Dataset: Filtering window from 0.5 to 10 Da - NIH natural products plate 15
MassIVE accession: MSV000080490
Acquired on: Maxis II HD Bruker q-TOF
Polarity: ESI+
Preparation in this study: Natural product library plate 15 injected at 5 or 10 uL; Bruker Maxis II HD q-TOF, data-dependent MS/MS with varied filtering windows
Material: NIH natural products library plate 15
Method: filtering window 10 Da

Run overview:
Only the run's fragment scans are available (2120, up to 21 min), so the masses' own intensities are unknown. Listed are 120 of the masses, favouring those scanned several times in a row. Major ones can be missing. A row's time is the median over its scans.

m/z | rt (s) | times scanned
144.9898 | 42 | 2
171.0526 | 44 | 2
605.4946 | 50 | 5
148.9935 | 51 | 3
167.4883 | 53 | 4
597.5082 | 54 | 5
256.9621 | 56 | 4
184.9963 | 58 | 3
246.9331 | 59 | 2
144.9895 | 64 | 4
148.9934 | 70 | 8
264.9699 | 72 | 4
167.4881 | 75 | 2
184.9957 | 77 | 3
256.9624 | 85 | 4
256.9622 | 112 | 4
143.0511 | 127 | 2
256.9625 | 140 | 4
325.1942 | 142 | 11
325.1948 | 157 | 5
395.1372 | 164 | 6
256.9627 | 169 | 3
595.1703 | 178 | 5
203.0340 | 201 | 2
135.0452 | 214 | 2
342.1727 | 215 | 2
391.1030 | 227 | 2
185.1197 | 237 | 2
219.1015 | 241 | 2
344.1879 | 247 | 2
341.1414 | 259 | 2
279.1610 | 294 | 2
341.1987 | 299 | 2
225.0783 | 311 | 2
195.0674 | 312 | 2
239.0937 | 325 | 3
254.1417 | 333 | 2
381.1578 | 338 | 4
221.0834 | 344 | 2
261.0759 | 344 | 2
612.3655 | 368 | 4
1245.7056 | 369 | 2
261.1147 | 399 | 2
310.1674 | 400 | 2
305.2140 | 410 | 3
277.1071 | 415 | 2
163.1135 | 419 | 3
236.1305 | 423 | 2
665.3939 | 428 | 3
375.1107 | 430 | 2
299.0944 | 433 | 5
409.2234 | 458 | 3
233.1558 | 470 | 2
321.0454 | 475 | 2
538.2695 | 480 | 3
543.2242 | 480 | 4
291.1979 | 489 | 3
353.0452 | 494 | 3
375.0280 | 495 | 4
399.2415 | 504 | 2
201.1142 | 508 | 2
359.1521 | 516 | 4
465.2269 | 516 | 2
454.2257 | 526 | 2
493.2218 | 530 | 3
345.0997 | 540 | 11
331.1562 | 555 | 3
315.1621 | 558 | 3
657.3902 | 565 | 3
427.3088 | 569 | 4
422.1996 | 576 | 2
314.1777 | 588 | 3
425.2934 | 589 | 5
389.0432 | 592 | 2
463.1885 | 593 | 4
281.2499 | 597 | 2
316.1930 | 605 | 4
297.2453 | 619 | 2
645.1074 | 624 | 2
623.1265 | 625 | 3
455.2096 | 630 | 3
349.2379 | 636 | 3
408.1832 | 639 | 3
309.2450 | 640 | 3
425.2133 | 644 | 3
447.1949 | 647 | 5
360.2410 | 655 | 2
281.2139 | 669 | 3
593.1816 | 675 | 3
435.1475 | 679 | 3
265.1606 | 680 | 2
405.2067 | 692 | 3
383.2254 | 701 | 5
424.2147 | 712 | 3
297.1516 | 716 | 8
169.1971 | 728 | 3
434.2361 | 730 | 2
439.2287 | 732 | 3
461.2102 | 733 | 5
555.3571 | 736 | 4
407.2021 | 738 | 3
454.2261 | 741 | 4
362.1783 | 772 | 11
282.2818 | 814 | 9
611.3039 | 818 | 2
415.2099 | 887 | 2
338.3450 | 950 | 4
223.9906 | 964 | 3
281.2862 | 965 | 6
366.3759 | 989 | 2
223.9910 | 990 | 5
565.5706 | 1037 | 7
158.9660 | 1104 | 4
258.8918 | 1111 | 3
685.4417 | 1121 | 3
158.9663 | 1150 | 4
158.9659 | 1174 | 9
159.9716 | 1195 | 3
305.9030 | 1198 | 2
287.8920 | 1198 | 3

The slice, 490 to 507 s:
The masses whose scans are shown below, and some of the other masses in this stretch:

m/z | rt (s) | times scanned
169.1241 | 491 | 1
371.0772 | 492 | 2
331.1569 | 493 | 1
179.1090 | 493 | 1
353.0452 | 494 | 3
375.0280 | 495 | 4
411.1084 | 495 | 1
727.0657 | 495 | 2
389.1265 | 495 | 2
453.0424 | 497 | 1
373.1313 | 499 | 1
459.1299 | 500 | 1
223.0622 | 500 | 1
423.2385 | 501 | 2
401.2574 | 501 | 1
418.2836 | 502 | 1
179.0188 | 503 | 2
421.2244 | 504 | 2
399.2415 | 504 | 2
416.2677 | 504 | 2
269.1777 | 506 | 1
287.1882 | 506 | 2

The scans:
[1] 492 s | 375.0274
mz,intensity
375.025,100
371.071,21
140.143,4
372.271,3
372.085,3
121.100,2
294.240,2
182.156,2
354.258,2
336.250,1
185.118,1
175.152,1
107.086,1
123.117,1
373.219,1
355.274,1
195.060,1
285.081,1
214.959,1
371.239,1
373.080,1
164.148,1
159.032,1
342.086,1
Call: Composition C16H13ClNaO7+; not identified further. Another ion of the same compound would help confirm this.

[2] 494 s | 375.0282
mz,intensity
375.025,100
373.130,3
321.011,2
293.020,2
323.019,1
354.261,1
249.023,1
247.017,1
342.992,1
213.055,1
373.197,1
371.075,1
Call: Composition C16H13ClNaO7+; not identified further. Another ion of the same compound would help confirm this.

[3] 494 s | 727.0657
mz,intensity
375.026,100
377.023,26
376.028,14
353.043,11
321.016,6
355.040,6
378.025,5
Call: Likely formula C16H13ClO7 ([2M+Na]+, ion C32H26Cl2NaO14+). Another ion of the same compound would help confirm this. (p = 0.90)

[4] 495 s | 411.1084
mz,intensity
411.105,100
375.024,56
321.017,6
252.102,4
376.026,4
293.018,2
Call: Composition C20H20NaO8+; not identified further. Another ion of the same compound would help confirm this.

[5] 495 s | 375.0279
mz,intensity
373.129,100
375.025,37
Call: Appears at about the same time as scan 3, and together they fit one molecule, C16H13ClO7, as [2M+Na]+ there and [M+Na]+ here. So this ion is probably C16H13ClNaO7+.

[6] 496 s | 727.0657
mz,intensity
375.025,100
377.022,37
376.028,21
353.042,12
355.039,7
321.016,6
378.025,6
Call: Likely formula C16H13ClO7 ([2M+Na]+, ion C32H26Cl2NaO14+). Another ion of the same compound would help confirm this. (p = 0.88)

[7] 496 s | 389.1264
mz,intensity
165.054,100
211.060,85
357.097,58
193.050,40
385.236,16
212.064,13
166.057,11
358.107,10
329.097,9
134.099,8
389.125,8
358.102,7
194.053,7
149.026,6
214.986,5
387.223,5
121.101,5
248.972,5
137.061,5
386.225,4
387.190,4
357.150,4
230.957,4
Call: Tentatively 3-O-methylfunicone, CC=Cc1occ(C(=O)c2c(OC)cc(OC)cc2C(=O)OC)c(=O)c1OC (C20H20O8, [M+H]+). (p = 0.66). Class: Organooxygen compounds.
Structure candidates for C20H20O8 [M+H]+, most likely first:
0.66 3-O-methylfunicone, CC=Cc1occ(C(=O)c2c(OC)cc(OC)cc2C(=O)OC)c(=O)c1OC
0.09 COC(=O)c1c(C)cc(OC(=O)c2c(C)cc(OC)c(C=O)c2O)c(C)c1O
0.04 COC(=O)c1c(C)cc(OC(=O)c2c(C)c(C)c(O)c(C=O)c2O)c(C)c1O
0.21 none of these
Peaks:
121.101: C9H13+
137.061: C8H9O2+
165.054: C9H9O3+
193.050: C10H9O4+
211.060: C10H11O5+
357.097: C19H17O7+ loss of CH4O
389.125: C20H21O8+ precursor

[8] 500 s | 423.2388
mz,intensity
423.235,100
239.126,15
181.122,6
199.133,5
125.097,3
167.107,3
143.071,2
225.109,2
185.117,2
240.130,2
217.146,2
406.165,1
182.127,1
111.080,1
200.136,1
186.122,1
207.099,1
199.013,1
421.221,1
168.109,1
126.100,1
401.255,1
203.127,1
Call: Tentatively Bonactin, CCC(O)CC1CCC(C(C)C(=O)OC(C)CC2CCC(C(C)C(=O)O)O2)O1 (C21H36O7, [M+Na]+). (p = 0.54).
Structure candidates for C21H36O7 [M+Na]+, most likely first:
0.54 Bonactin, CCC(O)CC1CCC(C(C)C(=O)OC(C)CC2CCC(C(C)C(=O)O)O2)O1
0.19 Feigrisolide C, CCC(O)CC1CCC(O)C(C)C(=O)OC(C)CC2CCC(O2)C(C)C(=O)O1
0.07 homononactyl nonactate, CCC(CC1CCC(C(C)C(=O)O)O1)OC(=O)C(C)C1CCC(CC(C)O)O1
0.20 none of these
Peaks:
111.080: C7H11O+
125.097: C8H13O+
143.071: C7H11O3+
167.107: C10H15O2+
181.122: C11H17O2+
185.117: C10H17O3+
199.133: C11H19O3+
207.099: C10H16NaO3+
225.109: C10H18NaO4+
239.126: C11H20NaO4+
423.235: C21H36NaO7+ precursor

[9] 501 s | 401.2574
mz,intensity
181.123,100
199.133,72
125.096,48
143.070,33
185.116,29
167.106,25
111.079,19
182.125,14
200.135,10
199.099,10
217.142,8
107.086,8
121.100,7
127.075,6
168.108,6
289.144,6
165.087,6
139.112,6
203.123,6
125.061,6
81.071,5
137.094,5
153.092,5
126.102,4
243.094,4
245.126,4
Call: Comes out with scan 8, and the two masses fit one molecule, C21H36O7, as [M+Na]+ there and [M+H]+ here. That would make the ion C21H37O7+.
Structure candidates for C21H36O7 [M+H]+, most likely first:
0.45 Bonactin, CCC(O)CC1CCC(C(C)C(=O)OC(C)CC2CCC(C(C)C(=O)O)O2)O1
0.16 Feigrisolide C, CCC(O)CC1CCC(O)C(C)C(=O)OC(C)CC2CCC(O2)C(C)C(=O)O1
0.11 homononactyl nonactate, CCC(CC1CCC(C(C)C(=O)O)O1)OC(=O)C(C)C1CCC(CC(C)O)O1
0.28 none of these
Peaks:
81.071: C6H9+
107.086: C8H11+
125.096: C8H13O+
127.075: C7H11O2+
139.112: C9H15O+
143.070: C7H11O3+
153.092: C9H13O2+
167.106: C10H15O2+
181.123: C11H17O2+
199.133: C11H19O3+

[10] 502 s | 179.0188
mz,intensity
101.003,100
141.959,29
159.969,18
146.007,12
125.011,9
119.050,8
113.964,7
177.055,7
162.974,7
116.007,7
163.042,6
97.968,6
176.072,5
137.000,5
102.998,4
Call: Composition C4H12NaO2S2+; not identified further. This scan alone may not settle the call. (p = 0.91).
Peaks:
101.003: C2H6NaOS+ loss of C2H6OS

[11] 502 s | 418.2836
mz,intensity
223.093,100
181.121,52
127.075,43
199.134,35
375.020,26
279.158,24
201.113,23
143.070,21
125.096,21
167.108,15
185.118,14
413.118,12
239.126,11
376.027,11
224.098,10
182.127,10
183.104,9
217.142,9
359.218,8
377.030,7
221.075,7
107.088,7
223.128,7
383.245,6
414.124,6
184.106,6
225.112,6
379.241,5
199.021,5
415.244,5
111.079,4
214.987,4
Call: Appears at about the same time as scan 8, and together they fit one molecule, C21H36O7, as [M+Na]+ there and [M+NH4]+ here. The ion is then C21H40NO7+.

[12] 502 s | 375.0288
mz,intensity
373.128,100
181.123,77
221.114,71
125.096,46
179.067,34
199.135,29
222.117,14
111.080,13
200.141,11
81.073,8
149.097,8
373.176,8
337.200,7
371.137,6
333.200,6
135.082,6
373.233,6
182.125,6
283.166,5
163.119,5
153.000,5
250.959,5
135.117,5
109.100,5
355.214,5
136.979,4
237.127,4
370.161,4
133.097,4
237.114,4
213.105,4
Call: Comes out with scan 3, and the two masses fit one molecule, C16H13ClO7, as [2M+Na]+ there and [M+Na]+ here. From this scan alone: Low-mass fragments fit 149.097 C10H13O+, 135.117 C10H15+.

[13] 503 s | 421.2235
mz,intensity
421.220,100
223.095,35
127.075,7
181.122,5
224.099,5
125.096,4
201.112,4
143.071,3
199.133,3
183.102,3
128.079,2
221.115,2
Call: Tentatively CCC(CC1CCC(C(C)C(=O)O)O1)OC(=O)C(C)C1CCC(CC(C)=O)O1 or a related isomer (C21H34O7, [M+Na]+). (p = 0.60).
Structure candidates for C21H34O7 [M+Na]+, most likely first:
0.30 CCC(CC1CCC(C(C)C(=O)O)O1)OC(=O)C(C)C1CCC(CC(C)=O)O1
0.70 none of these
Peaks:
125.096: C8H13O+
127.075: C7H11O2+
143.071: C7H11O3+
181.122: C11H17O2+
183.102: C10H15O3+
199.133: C11H19O3+
201.112: C10H17O4+
221.115: C11H18NaO3+
223.095: C10H16NaO4+
421.220: C21H34NaO7+ precursor

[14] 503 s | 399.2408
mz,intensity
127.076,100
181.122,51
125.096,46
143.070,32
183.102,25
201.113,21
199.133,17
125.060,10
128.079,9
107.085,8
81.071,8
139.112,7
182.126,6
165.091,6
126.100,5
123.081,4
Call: Appears at about the same time as scan 13, and together they fit one molecule, C21H34O7, as [M+Na]+ there and [M+H]+ here. Without that clue: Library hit: 2-[5-[2-[2-[5-(2-oxopropyl)oxolan-2-yl]propanoyloxy]butyl]oxolan-2-yl]propanoic acid; C21H34O7; [M+H]+; CCC(CC1CCC(C(C)C(=O)O)O1)OC(=O)C(C)C1CCC(CC(C)=O)O1. Class: Carboxylic acids and derivatives.
Peaks:
81.071: C6H9+
123.081: C8H11O+
125.060: C7H9O2+
125.096: C8H13O+
127.076: C7H11O2+
139.112: C9H15O+
143.070: C7H11O3+
165.091: C10H13O2+
181.122: C11H17O2+
183.102: C10H15O3+
199.133: C11H19O3+
201.113: C10H17O4+

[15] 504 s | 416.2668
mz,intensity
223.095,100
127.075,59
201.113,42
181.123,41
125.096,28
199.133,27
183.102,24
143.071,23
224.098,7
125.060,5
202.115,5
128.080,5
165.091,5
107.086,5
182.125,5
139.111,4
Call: Appears at about the same time as scan 14, and the two masses fit one molecule, C21H34O7, as [M+H]+ there and [M+NH4]+ here. From this scan alone: [M+NH4]+ of C21H34O7, probably CCC(CC1CCC(C(C)C(=O)O)O1)OC(=O)C(C)C1CCC(CC(C)=O)O1. (p = 0.84). Class: Carboxylic acids and derivatives.
Structure candidates for C21H34O7 [M+NH4]+, most likely first:
0.84 CCC(CC1CCC(C(C)C(=O)O)O1)OC(=O)C(C)C1CCC(CC(C)=O)O1
0.16 none of these
Peaks:
107.086: C8H11+
125.060: C7H9O2+
125.096: C8H13O+
127.075: C7H11O2+
139.111: C9H15O+
143.071: C7H11O3+
165.091: C10H13O2+
181.123: C11H17O2+
183.102: C10H15O3+
199.133: C11H19O3+
201.113: C10H17O4+

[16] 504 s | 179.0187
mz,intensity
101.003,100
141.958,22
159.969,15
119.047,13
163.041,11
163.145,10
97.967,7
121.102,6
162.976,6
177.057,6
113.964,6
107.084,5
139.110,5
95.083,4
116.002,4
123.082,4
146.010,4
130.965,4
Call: Composition C4H12NaO2S2+; not identified further. This scan alone may not settle the call. (p = 0.91).
Peaks:
101.003: C2H6NaOS+ loss of C2H6OS

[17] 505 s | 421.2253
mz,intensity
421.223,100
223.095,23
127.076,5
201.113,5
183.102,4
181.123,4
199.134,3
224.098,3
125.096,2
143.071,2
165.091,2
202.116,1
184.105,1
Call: Comes out with scan 14, and the two masses fit one molecule, C21H34O7, as [M+H]+ there and [M+Na]+ here. Without that clue: Tentatively CCC(CC1CCC(C(C)C(=O)O)O1)OC(=O)C(C)C1CCC(CC(C)=O)O1 or a related isomer (C21H34O7, [M+Na]+). (p = 0.60).
Structure candidates for C21H34O7 [M+Na]+, most likely first:
0.30 CCC(CC1CCC(C(C)C(=O)O)O1)OC(=O)C(C)C1CCC(CC(C)=O)O1
0.70 none of these
Peaks:
125.096: C8H13O+
127.076: C7H11O2+
143.071: C7H11O3+
165.091: C10H13O2+
181.123: C11H17O2+
183.102: C10H15O3+
199.134: C11H19O3+
201.113: C10H17O4+
223.095: C10H16NaO4+
421.223: C21H34NaO7+ precursor

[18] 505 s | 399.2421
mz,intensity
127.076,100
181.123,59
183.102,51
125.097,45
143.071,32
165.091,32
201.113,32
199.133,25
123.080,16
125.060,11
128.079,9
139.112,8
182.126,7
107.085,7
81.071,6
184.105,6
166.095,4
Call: Appears at about the same time as scan 13, and together they fit one molecule, C21H34O7, as [M+Na]+ there and [M+H]+ here. [M+H]+ of C21H34O7, probably CCC(CC1CCC(C(C)C(=O)O)O1)OC(=O)C(C)C1CCC(CC(C)=O)O1. (p = 0.82). Class: Carboxylic acids and derivatives.
Structure candidates for C21H34O7 [M+H]+, most likely first:
0.82 CCC(CC1CCC(C(C)C(=O)O)O1)OC(=O)C(C)C1CCC(CC(C)=O)O1
0.18 none of these
Peaks:
81.071: C6H9+
107.085: C8H11+
123.080: C8H11O+
125.060: C7H9O2+
125.097: C8H13O+
127.076: C7H11O2+
139.112: C9H15O+
143.071: C7H11O3+
165.091: C10H13O2+
181.123: C11H17O2+
183.102: C10H15O3+
199.133: C11H19O3+
201.113: C10H17O4+

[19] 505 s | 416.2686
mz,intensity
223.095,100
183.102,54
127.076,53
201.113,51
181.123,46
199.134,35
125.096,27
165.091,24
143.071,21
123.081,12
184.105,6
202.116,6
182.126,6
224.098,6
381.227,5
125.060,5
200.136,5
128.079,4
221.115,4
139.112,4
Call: Elutes with scan 14, and the two masses fit one molecule, C21H34O7, as [M+H]+ there and [M+NH4]+ here. Without that clue: [M+NH4]+ of C21H34O7, probably CCC(CC1CCC(C(C)C(=O)O)O1)OC(=O)C(C)C1CCC(CC(C)=O)O1. (p = 0.84). Class: Carboxylic acids and derivatives.
Structure candidates for C21H34O7 [M+NH4]+, most likely first:
0.84 CCC(CC1CCC(C(C)C(=O)O)O1)OC(=O)C(C)C1CCC(CC(C)=O)O1
0.16 none of these
Peaks:
123.081: C8H11O+
125.060: C7H9O2+
125.096: C8H13O+
127.076: C7H11O2+
139.112: C9H15O+
143.071: C7H11O3+
165.091: C10H13O2+
181.123: C11H17O2+
183.102: C10H15O3+
199.134: C11H19O3+
201.113: C10H17O4+
381.227: C21H33O6+ loss of H2O + NH3

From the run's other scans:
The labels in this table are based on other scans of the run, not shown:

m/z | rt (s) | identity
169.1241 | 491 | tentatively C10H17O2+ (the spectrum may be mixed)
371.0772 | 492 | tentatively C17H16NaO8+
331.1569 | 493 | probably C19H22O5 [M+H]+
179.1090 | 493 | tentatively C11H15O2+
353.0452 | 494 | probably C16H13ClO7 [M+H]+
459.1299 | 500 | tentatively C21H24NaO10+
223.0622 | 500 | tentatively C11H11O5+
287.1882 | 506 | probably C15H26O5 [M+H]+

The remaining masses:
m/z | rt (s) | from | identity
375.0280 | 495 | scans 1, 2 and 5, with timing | probably [M+Na]+ of the molecule that gives 353.0452 (C16H13ClO7)
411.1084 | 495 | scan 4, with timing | probably [M+Na]+ of the molecule that gives 389.1265 (tentatively 3-O-methylfunicone)
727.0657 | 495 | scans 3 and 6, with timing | probably [2M+Na]+ of the molecule that gives 353.0452 (C16H13ClO7)
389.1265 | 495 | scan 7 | tentatively 3-O-methylfunicone, C20H20O8 [M+H]+
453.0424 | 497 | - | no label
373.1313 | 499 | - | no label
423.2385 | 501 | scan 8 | tentatively Bonactin, C21H36O7 [M+Na]+
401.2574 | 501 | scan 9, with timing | probably [M+H]+ of the molecule that gives 423.2385 (tentatively Bonactin)
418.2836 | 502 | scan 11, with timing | probably [M+NH4]+ of the molecule that gives 423.2385 (tentatively Bonactin)
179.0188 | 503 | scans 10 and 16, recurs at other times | probably C4H12NaO2S2+ (perhaps background, or a peak's tail)
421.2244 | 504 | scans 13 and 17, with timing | tentatively CCC(CC1CCC(C(C)C(=O)O)O1)OC(=O)C(C)C1CCC(CC(C)=O)O1 or an isomer, C21H34O7 [M+Na]+, though it may just be [M+Na]+ of the molecule that gives 399.2415 (C21H34O7)
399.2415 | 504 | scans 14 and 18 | putatively 2-[5-[2-[2-[5-(2-oxopropyl)oxolan-2-yl]propanoyloxy]butyl]oxolan-2-yl]propanoic acid, C21H34O7 [M+H]+
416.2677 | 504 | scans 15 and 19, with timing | likely CCC(CC1CCC(C(C)C(=O)O)O1)OC(=O)C(C)C1CCC(CC(C)=O)O1, C21H34O7 [M+NH4]+, though it may just be [M+NH4]+ of the molecule that gives 399.2415 (C21H34O7)
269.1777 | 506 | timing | probably [M+H-H2O]+ of the molecule that gives 287.1882 (C15H26O5)

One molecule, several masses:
- At 494 s, 3 masses probably come from one molecule, C16H13ClO7: 353.0452 [M+H]+, 375.0280 [M+Na]+ and 727.0657 [2M+Na]+.
- At 495 s, 2 masses probably come from one molecule, tentatively 3-O-methylfunicone (C20H20O8): 389.1265 [M+H]+ and 411.1084 [M+Na]+.
- At 501 s, 3 masses probably come from one molecule, tentatively Bonactin (C21H36O7): 423.2385 [M+Na]+, 401.2574 [M+H]+ and 418.2836 [M+NH4]+.
- At 506 s, 2 masses probably come from one molecule, C15H26O5: 287.1882 [M+H]+ and 269.1777 [M+H-H2O]+.